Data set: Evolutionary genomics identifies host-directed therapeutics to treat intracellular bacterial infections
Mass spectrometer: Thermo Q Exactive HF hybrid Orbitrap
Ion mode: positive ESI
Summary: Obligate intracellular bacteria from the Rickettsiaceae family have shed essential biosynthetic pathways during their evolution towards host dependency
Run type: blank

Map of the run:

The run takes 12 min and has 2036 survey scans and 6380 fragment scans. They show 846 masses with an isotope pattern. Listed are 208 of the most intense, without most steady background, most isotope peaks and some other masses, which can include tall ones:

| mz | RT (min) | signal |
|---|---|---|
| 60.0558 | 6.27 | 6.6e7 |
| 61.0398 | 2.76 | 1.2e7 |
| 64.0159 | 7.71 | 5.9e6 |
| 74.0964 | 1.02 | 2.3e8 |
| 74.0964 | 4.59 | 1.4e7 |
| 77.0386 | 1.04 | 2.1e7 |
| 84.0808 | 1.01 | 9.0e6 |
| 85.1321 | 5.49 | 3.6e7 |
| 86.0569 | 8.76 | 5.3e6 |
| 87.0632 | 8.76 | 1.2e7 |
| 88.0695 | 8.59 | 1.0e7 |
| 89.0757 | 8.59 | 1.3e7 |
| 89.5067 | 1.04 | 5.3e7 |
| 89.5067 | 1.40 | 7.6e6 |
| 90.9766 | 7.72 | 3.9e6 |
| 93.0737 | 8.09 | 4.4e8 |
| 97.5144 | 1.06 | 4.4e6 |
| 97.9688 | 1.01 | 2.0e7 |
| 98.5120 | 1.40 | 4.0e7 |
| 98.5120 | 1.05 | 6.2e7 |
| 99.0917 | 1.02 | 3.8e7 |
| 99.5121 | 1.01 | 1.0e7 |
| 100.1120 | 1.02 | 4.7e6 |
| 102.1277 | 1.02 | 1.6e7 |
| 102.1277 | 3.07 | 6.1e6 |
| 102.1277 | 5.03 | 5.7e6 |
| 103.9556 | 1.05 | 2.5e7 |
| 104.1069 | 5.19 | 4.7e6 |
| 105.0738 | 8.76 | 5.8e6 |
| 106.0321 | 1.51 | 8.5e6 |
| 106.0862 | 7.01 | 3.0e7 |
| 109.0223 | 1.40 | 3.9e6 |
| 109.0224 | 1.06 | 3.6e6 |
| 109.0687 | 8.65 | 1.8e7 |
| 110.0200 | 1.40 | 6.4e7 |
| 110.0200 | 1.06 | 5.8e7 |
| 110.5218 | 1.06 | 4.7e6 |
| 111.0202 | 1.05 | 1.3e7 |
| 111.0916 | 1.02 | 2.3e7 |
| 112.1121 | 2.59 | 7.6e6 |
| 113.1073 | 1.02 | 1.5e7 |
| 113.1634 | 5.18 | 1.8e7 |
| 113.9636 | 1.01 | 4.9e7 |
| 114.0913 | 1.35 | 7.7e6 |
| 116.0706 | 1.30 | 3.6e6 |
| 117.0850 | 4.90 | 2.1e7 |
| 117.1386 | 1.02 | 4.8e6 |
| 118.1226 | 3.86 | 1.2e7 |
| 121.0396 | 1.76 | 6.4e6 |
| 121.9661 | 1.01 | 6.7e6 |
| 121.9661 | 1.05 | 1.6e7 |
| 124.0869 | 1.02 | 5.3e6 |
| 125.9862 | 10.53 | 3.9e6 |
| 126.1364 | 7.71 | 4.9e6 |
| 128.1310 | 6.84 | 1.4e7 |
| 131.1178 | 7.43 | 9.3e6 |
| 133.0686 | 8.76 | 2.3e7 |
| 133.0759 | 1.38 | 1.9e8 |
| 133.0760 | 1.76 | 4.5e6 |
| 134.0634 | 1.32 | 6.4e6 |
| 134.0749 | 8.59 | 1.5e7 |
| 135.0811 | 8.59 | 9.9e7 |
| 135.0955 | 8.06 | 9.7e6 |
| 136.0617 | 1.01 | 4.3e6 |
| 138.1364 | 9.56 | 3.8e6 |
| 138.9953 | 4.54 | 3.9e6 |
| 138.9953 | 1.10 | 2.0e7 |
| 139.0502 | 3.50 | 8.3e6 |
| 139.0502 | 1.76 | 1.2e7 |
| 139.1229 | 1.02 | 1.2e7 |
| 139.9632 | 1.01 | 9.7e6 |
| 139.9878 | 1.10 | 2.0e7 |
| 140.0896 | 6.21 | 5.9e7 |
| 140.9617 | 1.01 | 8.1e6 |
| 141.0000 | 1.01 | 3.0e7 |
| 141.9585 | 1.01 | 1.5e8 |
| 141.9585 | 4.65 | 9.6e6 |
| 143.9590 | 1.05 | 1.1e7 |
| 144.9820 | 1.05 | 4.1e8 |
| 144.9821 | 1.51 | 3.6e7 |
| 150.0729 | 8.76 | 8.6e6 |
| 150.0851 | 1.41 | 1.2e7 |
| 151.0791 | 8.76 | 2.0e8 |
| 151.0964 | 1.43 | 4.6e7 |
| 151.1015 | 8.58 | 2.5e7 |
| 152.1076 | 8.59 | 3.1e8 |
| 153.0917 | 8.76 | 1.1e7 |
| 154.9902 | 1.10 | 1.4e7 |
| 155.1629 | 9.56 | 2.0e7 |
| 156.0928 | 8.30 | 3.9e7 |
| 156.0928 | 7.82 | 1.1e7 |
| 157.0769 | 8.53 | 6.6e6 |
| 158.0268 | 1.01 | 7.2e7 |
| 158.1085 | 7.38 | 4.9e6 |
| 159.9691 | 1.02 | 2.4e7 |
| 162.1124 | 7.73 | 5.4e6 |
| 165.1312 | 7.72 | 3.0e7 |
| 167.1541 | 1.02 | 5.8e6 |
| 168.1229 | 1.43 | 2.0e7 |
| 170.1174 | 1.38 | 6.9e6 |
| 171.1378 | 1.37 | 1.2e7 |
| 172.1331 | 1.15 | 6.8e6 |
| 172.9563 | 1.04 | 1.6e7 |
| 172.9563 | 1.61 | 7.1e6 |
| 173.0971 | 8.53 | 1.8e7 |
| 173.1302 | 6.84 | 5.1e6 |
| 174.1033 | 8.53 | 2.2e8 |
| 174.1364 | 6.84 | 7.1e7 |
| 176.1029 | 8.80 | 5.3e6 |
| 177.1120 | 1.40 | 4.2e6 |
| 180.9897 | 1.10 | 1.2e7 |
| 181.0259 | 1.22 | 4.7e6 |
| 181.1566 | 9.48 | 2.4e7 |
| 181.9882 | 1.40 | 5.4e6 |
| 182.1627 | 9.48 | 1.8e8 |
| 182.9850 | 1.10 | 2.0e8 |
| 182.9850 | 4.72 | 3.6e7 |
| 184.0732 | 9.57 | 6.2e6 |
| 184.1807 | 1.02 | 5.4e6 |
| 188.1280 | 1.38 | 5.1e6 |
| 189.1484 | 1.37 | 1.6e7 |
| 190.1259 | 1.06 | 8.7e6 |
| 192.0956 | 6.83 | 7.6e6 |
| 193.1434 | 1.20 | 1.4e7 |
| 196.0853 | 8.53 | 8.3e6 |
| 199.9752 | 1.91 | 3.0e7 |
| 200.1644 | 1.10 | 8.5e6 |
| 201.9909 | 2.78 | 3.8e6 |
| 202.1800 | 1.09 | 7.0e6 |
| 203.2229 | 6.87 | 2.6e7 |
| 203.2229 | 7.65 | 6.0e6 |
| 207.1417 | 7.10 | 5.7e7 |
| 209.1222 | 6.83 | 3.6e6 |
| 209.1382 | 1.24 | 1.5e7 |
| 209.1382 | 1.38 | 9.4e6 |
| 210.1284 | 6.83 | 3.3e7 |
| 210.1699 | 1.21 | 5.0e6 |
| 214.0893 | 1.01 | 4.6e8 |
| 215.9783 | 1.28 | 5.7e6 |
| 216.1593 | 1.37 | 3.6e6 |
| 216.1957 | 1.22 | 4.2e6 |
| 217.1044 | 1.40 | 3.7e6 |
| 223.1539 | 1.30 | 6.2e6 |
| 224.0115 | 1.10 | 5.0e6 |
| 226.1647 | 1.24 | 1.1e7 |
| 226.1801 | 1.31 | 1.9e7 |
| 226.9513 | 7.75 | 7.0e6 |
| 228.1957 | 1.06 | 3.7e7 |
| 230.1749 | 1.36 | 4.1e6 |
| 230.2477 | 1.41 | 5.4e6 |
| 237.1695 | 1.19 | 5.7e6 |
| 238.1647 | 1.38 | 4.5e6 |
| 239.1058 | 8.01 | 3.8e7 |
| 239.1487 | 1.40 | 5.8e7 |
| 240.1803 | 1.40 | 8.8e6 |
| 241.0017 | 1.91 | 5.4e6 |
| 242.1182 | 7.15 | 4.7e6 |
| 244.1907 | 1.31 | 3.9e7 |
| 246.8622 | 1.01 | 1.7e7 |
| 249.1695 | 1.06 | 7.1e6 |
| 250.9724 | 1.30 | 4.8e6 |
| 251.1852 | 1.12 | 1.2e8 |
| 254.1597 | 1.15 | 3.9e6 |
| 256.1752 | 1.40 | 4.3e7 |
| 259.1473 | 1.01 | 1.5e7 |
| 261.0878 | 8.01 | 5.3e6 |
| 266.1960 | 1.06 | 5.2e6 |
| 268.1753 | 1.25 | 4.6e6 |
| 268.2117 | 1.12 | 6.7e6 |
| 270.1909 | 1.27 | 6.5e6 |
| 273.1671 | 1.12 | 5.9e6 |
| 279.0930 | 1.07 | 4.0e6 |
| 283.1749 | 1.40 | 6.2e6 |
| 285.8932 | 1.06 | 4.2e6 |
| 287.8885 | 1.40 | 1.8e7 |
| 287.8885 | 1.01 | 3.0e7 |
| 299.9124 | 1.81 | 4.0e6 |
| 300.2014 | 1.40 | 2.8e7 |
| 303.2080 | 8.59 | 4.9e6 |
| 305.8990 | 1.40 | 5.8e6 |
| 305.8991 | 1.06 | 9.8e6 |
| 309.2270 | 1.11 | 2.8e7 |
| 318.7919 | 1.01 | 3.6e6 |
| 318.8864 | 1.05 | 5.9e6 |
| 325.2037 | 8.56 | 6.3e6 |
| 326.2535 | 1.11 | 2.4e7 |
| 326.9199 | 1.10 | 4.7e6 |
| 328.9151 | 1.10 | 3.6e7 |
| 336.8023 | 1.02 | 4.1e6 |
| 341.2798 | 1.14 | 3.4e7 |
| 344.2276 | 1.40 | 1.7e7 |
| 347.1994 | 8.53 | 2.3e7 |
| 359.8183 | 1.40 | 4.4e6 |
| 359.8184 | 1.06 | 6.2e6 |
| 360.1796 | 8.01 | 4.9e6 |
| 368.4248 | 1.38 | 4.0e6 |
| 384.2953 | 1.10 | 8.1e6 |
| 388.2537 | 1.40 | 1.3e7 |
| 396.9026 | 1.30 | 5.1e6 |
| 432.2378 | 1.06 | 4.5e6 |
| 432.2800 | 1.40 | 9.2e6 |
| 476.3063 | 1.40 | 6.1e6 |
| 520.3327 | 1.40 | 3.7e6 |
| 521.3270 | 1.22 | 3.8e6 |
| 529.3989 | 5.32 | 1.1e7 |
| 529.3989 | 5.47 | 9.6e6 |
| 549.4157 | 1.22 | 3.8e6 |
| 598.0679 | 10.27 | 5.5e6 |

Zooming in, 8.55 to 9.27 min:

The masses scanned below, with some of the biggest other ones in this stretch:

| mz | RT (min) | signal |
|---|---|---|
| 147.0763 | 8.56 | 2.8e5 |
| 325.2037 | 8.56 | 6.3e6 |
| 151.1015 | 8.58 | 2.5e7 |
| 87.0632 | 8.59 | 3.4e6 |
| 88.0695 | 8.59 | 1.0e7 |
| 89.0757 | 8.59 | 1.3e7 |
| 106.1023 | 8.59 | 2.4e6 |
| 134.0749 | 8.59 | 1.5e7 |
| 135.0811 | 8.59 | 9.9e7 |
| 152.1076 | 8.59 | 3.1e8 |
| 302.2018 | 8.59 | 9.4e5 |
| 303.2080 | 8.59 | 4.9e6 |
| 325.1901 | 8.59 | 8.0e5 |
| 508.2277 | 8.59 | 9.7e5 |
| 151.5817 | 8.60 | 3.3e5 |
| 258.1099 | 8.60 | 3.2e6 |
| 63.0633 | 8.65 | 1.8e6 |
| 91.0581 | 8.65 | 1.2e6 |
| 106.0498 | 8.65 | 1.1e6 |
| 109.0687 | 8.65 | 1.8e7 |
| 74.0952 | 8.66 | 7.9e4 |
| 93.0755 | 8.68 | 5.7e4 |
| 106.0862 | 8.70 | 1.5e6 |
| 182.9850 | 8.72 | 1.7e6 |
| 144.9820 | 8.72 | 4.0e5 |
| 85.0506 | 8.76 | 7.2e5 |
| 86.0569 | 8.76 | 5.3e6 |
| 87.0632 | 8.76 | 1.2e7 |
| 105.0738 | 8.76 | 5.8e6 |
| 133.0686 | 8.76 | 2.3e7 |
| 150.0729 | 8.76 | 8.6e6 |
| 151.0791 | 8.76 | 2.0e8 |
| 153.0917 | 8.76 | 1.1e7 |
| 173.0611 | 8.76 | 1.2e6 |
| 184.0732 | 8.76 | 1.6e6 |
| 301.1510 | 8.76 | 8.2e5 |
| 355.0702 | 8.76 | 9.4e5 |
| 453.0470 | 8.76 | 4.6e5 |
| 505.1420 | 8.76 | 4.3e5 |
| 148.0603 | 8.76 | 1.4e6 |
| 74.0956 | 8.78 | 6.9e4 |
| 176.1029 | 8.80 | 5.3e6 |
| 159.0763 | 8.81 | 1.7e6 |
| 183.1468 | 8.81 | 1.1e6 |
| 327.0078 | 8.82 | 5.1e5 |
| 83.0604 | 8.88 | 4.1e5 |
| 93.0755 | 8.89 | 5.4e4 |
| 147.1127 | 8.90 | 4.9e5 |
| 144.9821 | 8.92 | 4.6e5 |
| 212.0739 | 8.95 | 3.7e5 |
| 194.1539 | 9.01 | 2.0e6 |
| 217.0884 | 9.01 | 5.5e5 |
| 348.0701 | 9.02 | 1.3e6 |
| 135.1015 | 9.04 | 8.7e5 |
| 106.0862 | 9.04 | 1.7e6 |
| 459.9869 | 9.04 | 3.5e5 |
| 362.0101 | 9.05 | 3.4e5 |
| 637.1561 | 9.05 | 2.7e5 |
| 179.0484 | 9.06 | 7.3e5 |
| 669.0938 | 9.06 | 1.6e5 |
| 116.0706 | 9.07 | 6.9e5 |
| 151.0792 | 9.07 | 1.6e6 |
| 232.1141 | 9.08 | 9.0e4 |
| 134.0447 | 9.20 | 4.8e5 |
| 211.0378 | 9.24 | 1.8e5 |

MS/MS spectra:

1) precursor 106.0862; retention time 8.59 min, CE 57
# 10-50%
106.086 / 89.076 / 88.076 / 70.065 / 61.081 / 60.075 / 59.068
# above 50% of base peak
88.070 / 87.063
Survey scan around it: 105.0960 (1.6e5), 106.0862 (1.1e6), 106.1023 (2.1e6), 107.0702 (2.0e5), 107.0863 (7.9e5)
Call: Composition C4H12NO2+; not identified further. Much of the strong signal is not assigned to this ion. The spectrum may be mixed.

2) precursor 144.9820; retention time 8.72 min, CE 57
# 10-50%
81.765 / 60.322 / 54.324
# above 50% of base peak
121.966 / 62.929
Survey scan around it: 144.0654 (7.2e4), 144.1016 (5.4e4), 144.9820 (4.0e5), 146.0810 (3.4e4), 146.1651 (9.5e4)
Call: Reads as inorganic or metal-containing ion.

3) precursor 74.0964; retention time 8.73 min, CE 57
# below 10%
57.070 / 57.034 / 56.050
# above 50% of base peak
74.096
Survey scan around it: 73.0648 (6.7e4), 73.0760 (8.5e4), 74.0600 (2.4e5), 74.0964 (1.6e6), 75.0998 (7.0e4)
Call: Best ion formula, uncertain: C4H12N+.

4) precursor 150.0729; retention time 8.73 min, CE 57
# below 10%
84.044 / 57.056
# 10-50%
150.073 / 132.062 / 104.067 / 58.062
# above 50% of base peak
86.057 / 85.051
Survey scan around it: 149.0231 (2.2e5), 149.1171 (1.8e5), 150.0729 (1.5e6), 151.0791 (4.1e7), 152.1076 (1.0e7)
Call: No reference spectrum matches. No confident formula. Mass differences fit H2O to 132.062, CH2O2 to 104.067, CH2O2 + H2O to 86.057.

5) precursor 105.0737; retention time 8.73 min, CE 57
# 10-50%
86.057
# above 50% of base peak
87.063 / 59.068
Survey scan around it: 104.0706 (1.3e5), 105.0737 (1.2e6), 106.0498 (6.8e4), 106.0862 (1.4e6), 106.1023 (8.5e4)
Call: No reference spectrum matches. No confident formula. Mass differences fit H2O to 87.063, CH2O2 to 59.068.

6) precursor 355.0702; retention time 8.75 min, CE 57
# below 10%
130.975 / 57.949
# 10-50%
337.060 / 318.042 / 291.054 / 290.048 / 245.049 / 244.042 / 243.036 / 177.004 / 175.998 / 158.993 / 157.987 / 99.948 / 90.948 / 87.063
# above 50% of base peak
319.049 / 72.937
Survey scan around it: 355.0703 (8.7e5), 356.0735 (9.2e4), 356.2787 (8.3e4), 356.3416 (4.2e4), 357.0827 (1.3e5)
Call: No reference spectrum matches. No confident formula. Mass differences fit H2O to 337.060, 2 H2O to 319.049, CH2O2 + H2O to 291.054.

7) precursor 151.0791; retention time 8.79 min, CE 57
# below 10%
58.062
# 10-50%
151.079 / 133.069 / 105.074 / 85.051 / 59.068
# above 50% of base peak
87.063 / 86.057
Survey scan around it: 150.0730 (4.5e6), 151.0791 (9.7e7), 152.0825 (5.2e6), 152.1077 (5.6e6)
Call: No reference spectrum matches. No confident formula. Mass differences fit H2O to 133.069, CH2O2 to 105.074, CH2O2 + H2O to 87.063.

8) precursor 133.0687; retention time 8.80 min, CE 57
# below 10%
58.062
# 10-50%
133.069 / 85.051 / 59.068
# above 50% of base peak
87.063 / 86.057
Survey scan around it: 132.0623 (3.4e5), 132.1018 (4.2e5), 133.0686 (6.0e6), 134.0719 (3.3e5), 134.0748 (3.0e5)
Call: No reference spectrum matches. No confident formula. Mass differences fit CH2O2 to 87.063, C2H2O3 to 59.068.

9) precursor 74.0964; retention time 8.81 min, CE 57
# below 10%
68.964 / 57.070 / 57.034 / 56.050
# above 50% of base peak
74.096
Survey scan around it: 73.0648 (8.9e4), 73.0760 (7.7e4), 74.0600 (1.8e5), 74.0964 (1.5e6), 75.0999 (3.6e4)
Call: Composition C4H12N+; not identified further.

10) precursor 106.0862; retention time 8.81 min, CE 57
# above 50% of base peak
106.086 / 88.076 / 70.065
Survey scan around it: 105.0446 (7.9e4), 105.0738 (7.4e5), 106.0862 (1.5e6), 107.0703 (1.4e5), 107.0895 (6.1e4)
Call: [M+H]+ of C4H11NO2, probably Diethanolamine, OCCNCCO. Likely class: Organonitrogen compounds.
Structure candidates for C4H11NO2 [M+H]+, most likely first: Diethanolamine, OCCNCCO, p=0.87 | not listed, p=0.13
Peak assignments: m/z 106.086 C4H12NO2+ (precursor) | m/z 88.076 C4H10NO+ (H2O lost) | m/z 70.065 C4H8N+ (2 H2O lost)

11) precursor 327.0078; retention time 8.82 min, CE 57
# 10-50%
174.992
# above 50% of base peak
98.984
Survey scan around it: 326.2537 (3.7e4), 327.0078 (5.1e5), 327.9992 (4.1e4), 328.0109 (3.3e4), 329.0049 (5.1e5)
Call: Best ion formula, uncertain: C9H19Cl3O4P+. Likely class: Organic phosphoric acids and derivatives.

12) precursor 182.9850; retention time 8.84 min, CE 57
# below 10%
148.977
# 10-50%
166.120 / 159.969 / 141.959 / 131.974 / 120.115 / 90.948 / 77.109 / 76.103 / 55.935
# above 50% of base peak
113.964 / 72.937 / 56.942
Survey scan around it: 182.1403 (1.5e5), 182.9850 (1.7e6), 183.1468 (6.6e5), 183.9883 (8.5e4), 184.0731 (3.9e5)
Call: Reads as inorganic or metal-containing ion.

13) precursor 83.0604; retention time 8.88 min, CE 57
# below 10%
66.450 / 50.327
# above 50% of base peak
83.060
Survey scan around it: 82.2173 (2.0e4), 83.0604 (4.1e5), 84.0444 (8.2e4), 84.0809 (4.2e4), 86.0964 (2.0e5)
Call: Composition C4H7N2+; not identified further. Possibly formed in the source.

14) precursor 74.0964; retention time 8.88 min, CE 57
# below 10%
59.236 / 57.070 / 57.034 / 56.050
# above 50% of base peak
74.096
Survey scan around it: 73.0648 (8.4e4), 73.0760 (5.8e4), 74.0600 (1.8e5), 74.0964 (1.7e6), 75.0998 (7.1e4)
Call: Best ion formula, uncertain: C4H12N+.

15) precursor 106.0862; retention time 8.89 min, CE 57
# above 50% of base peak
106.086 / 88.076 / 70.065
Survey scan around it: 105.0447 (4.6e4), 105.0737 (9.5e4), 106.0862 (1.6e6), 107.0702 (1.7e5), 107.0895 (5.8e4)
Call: [M+H]+ of C4H11NO2; best candidate, uncertain: Diethanolamine, OCCNCCO. Likely class: Organonitrogen compounds.
Structure candidates for C4H11NO2 [M+H]+, most likely first: Diethanolamine, OCCNCCO, p=0.58 | not listed, p=0.42
Peak assignments: m/z 106.086 C4H12NO2+ (precursor) | m/z 88.076 C4H10NO+ (H2O lost) | m/z 70.065 C4H8N+ (2 H2O lost)

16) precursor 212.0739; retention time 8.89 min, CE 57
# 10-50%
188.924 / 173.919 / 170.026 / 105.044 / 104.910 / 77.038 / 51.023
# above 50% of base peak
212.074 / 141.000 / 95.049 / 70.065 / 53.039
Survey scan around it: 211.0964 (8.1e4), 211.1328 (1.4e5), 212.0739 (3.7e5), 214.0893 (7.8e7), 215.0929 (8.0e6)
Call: [M+H]+ of C10H13NO2S, probably 1-(benzenesulfonyl)pyrrolidine, O=S(=O)(c1ccccc1)N1CCCC1. Likely class: Benzene and substituted derivatives.
Structure candidates for C10H13NO2S [M+H]+, most likely first: 1-(benzenesulfonyl)pyrrolidine, O=S(=O)(c1ccccc1)N1CCCC1, p=0.77 | not listed, p=0.23
Peak assignments: m/z 212.074 C10H14NO2S+ (precursor) | m/z 170.026 C7H8NO2S+ (C3H6 lost) | m/z 141.000 C6H5O2S+ from *S(=O)(=O)c1ccccc1 | m/z 95.049 C6H7O+ | m/z 77.038 C6H5+ phenyl | m/z 70.065 C4H8N+ pyrrolinium (proline/pyrrolidine immonium) | m/z 53.039 C4H5+ | m/z 51.023 C4H3+

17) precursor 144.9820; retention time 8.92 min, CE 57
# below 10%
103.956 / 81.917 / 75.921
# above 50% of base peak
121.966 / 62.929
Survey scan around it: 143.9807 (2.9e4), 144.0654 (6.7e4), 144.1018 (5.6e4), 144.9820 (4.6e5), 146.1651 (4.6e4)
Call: Reads as inorganic or metal-containing ion.

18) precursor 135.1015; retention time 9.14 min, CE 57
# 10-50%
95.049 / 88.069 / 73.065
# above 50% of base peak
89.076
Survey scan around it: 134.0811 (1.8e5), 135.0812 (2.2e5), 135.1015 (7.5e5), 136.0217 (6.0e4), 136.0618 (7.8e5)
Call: Likely formula C6H14O3 ([M+H]+, ion C6H15O3+). Much of the strong signal is not assigned to this ion.

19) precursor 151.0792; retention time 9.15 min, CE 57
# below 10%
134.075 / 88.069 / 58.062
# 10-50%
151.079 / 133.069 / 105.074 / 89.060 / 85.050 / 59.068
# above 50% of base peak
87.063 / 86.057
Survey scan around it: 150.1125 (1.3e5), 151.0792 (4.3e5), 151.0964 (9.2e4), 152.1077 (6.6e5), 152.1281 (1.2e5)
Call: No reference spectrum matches. No confident formula. Mass differences fit H2O to 133.069, CH2O2 to 105.074, CH2O2 + H2O to 87.063. By mass alone: 89.060 C4H9O2+.

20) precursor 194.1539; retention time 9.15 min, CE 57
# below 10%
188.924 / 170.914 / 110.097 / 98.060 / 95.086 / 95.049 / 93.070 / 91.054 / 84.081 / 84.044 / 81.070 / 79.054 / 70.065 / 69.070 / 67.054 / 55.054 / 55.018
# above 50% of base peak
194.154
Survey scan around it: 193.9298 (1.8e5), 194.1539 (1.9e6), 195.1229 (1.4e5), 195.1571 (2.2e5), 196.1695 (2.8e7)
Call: Composition C12H20NO+; not identified further.
Peak assignments: m/z 194.154 C12H20NO+ (precursor) | m/z 110.097 C7H12N+ (C5H8O lost) | m/z 98.060 C5H8NO+ (C7H12 lost) | m/z 95.086 C7H11+ (C5H9NO lost) | m/z 95.049 C6H7O+ (C6H13N lost) | m/z 93.070 C7H9+ | m/z 91.054 C7H7+ | m/z 84.081 C5H10N+ | m/z 84.044 C4H6NO+ | m/z 81.070 C6H9+ | m/z 79.054 C6H7+ | m/z 70.065 C4H8N+ | m/z 69.070 C5H9+ | m/z 67.054 C5H7+ | m/z 55.054 C4H7+ | m/z 55.018 C3H3O+

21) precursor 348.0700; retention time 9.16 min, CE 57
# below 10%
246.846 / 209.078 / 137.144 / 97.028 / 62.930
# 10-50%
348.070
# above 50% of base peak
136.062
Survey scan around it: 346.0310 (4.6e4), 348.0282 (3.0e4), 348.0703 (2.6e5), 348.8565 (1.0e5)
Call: Tentatively adenosine 5'-monophosphate, Nc1ncnc2c1ncn2C1OC(COP(=O)(O)O)C(O)C1O or a related isomer (C10H14N5O7P, [M+H]+).
Structure candidates for C10H14N5O7P [M+H]+, most likely first: adenosine 5'-monophosphate, Nc1ncnc2c1ncn2C1OC(COP(=O)(O)O)C(O)C1O, p=0.49 | 2'-Adenylic acid, Nc1ncnc2c1ncn2C1OC(CO)C(O)C1OP(=O)(O)O, p=0.06 | not listed, p=0.45
Peak assignments: m/z 348.070 C10H15N5O7P+ (precursor) | m/z 136.062 C5H6N5+ | m/z 97.028 C5H5O2+

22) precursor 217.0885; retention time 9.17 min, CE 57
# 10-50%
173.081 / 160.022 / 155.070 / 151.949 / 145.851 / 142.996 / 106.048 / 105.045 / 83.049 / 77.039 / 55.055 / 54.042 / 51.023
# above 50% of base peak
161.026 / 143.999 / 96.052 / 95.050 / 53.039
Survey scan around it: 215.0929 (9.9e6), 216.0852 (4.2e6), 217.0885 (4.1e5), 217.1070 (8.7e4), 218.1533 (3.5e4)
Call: Probably not a sample metabolite as such: magnesium adduct ion, MgC4H16N3O4Na+.

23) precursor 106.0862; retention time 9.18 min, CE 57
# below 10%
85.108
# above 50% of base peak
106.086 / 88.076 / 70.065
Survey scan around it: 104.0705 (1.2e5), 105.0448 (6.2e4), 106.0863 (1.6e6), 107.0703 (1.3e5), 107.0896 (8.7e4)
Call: Likely formula C4H11NO2 ([M+H]+, ion C4H12NO2+).
Structure candidates for C4H11NO2 [M+H]+, most likely first: Diethanolamine, OCCNCCO, p=0.34 | 1-[hydroxy(methyl)amino]propan-2-ol, CC(O)CN(C)O, p=0.14 | 1-aminobutane-1,3-diol, CC(O)CC(N)O, p=0.07 | not listed, p=0.45
Peak assignments: m/z 106.086 C4H12NO2+ (precursor) | m/z 88.076 C4H10NO+ (H2O lost) | m/z 70.065 C4H8N+ (2 H2O lost)

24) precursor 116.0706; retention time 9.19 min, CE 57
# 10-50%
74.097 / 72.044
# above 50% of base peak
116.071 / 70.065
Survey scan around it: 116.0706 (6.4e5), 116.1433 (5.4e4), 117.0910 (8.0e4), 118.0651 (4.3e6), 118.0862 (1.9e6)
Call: Likely formula C5H9NO2 ([M+H]+, ion C5H10NO2+). Likely class: Carboxylic acids and derivatives.
Structure candidates for C5H9NO2 [M+H]+, most likely first: Proline, O=C(O)C1CCCN1, p=0.17 | Allylglycine, C=CCC(N)C(=O)O, p=0.03 | not listed, p=0.80
Peak assignments: m/z 116.071 C5H10NO2+ (precursor) | m/z 72.044 C3H6NO+ (C2H4O lost) | m/z 70.065 C4H8N+ (CH2O2 lost)

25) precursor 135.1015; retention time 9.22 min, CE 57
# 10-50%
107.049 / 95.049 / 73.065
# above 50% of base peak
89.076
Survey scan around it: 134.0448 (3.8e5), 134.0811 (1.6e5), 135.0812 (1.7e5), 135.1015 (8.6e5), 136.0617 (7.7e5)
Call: Likely formula C6H14O3 ([M+H]+, ion C6H15O3+). Much of the strong signal is not assigned to this ion.

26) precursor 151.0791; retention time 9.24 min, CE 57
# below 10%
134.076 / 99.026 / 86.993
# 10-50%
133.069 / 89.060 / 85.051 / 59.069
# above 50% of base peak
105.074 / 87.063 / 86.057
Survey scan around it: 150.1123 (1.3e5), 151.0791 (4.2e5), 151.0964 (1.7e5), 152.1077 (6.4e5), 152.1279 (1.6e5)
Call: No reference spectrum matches. No confident formula. Mass differences fit H2O to 133.069, CH2O2 to 105.074, CH2O2 + H2O to 87.063. By mass alone: 89.060 C4H9O2+.

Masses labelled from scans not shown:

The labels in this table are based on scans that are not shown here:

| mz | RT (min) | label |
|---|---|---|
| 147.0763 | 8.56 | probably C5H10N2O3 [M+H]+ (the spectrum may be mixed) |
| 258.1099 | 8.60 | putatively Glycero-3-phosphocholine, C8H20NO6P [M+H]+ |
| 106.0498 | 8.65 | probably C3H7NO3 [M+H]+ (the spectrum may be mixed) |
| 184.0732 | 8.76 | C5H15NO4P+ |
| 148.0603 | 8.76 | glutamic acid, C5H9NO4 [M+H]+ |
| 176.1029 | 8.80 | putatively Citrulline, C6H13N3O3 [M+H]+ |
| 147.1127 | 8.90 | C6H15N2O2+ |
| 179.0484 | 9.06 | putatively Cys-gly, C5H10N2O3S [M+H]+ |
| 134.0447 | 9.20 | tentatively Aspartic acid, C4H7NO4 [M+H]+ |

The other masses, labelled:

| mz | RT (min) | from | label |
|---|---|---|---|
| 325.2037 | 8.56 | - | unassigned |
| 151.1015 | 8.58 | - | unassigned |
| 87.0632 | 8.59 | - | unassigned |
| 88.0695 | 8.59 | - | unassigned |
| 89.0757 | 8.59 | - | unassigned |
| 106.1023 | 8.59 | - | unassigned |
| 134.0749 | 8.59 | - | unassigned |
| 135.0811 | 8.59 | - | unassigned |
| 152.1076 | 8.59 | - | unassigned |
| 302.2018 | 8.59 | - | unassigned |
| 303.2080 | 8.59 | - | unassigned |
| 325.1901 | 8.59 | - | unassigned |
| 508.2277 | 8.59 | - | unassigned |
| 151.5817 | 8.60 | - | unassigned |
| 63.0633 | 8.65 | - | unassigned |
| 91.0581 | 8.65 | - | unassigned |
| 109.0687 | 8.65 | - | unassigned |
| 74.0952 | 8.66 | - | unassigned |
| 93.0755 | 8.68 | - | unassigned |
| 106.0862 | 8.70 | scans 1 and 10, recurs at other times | likely Diethanolamine, C4H11NO2 [M+H]+, usually a lab contaminant (perhaps background, or a peak's tail) |
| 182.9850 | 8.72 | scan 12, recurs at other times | probably an inorganic or metal-containing ion (perhaps background, or a peak's tail) |
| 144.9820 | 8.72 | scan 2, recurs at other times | probably an inorganic or metal-containing ion (perhaps background, or a peak's tail) |
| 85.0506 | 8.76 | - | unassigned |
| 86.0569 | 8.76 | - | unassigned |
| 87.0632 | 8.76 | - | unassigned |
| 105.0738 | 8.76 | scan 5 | unassigned |
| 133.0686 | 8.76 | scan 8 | unassigned |
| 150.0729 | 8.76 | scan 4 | unassigned |
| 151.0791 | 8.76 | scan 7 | unassigned |
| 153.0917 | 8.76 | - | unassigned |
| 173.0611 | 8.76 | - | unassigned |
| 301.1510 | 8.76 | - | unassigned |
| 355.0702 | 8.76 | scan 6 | unassigned |
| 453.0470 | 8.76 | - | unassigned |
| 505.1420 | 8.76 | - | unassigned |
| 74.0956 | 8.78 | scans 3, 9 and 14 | tentatively C4H12N+ |
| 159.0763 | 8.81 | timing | probably [M+H-NH3]+ of the molecule that gives 176.1029 (putatively Citrulline) |
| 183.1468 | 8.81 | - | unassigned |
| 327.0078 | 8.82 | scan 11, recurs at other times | tentatively C9H19Cl3O4P+ (perhaps background, or a peak's tail) |
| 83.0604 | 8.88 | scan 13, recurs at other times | probably C4H7N2+ (perhaps background, or a peak's tail) |
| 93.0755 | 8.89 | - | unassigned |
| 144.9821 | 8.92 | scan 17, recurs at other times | probably an inorganic or metal-containing ion (perhaps background, or a peak's tail) |
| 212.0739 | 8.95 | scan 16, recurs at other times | likely 1-(benzenesulfonyl)pyrrolidine, C10H13NO2S [M+H]+ (perhaps background, or a peak's tail) |
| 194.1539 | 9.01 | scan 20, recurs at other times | C12H20NO+ (perhaps background, or a peak's tail) |
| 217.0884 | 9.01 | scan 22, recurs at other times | probably a magnesium adduct ion (perhaps background, or a peak's tail) |
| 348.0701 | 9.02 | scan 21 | tentatively adenosine 5'-monophosphate or an isomer, C10H14N5O7P [M+H]+ |
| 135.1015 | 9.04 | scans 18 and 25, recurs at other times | probably C6H14O3 [M+H]+ (the spectrum may be mixed) (perhaps background, or a peak's tail) |
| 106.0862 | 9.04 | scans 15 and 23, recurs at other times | tentatively Diethanolamine, C4H11NO2 [M+H]+, usually a lab contaminant (perhaps background, or a peak's tail) |
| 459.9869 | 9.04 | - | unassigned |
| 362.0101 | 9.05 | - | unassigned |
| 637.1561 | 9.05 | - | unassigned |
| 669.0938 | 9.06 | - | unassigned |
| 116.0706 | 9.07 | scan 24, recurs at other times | probably C5H9NO2 [M+H]+ (perhaps background, or a peak's tail) |
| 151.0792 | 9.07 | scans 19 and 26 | unassigned |
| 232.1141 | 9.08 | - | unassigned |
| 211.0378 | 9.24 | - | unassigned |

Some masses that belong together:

- At 8.80 min, 2 masses probably come from one molecule, putatively Citrulline (C6H13N3O3): 176.1029 [M+H]+ and 159.0763 [M+H-NH3]+.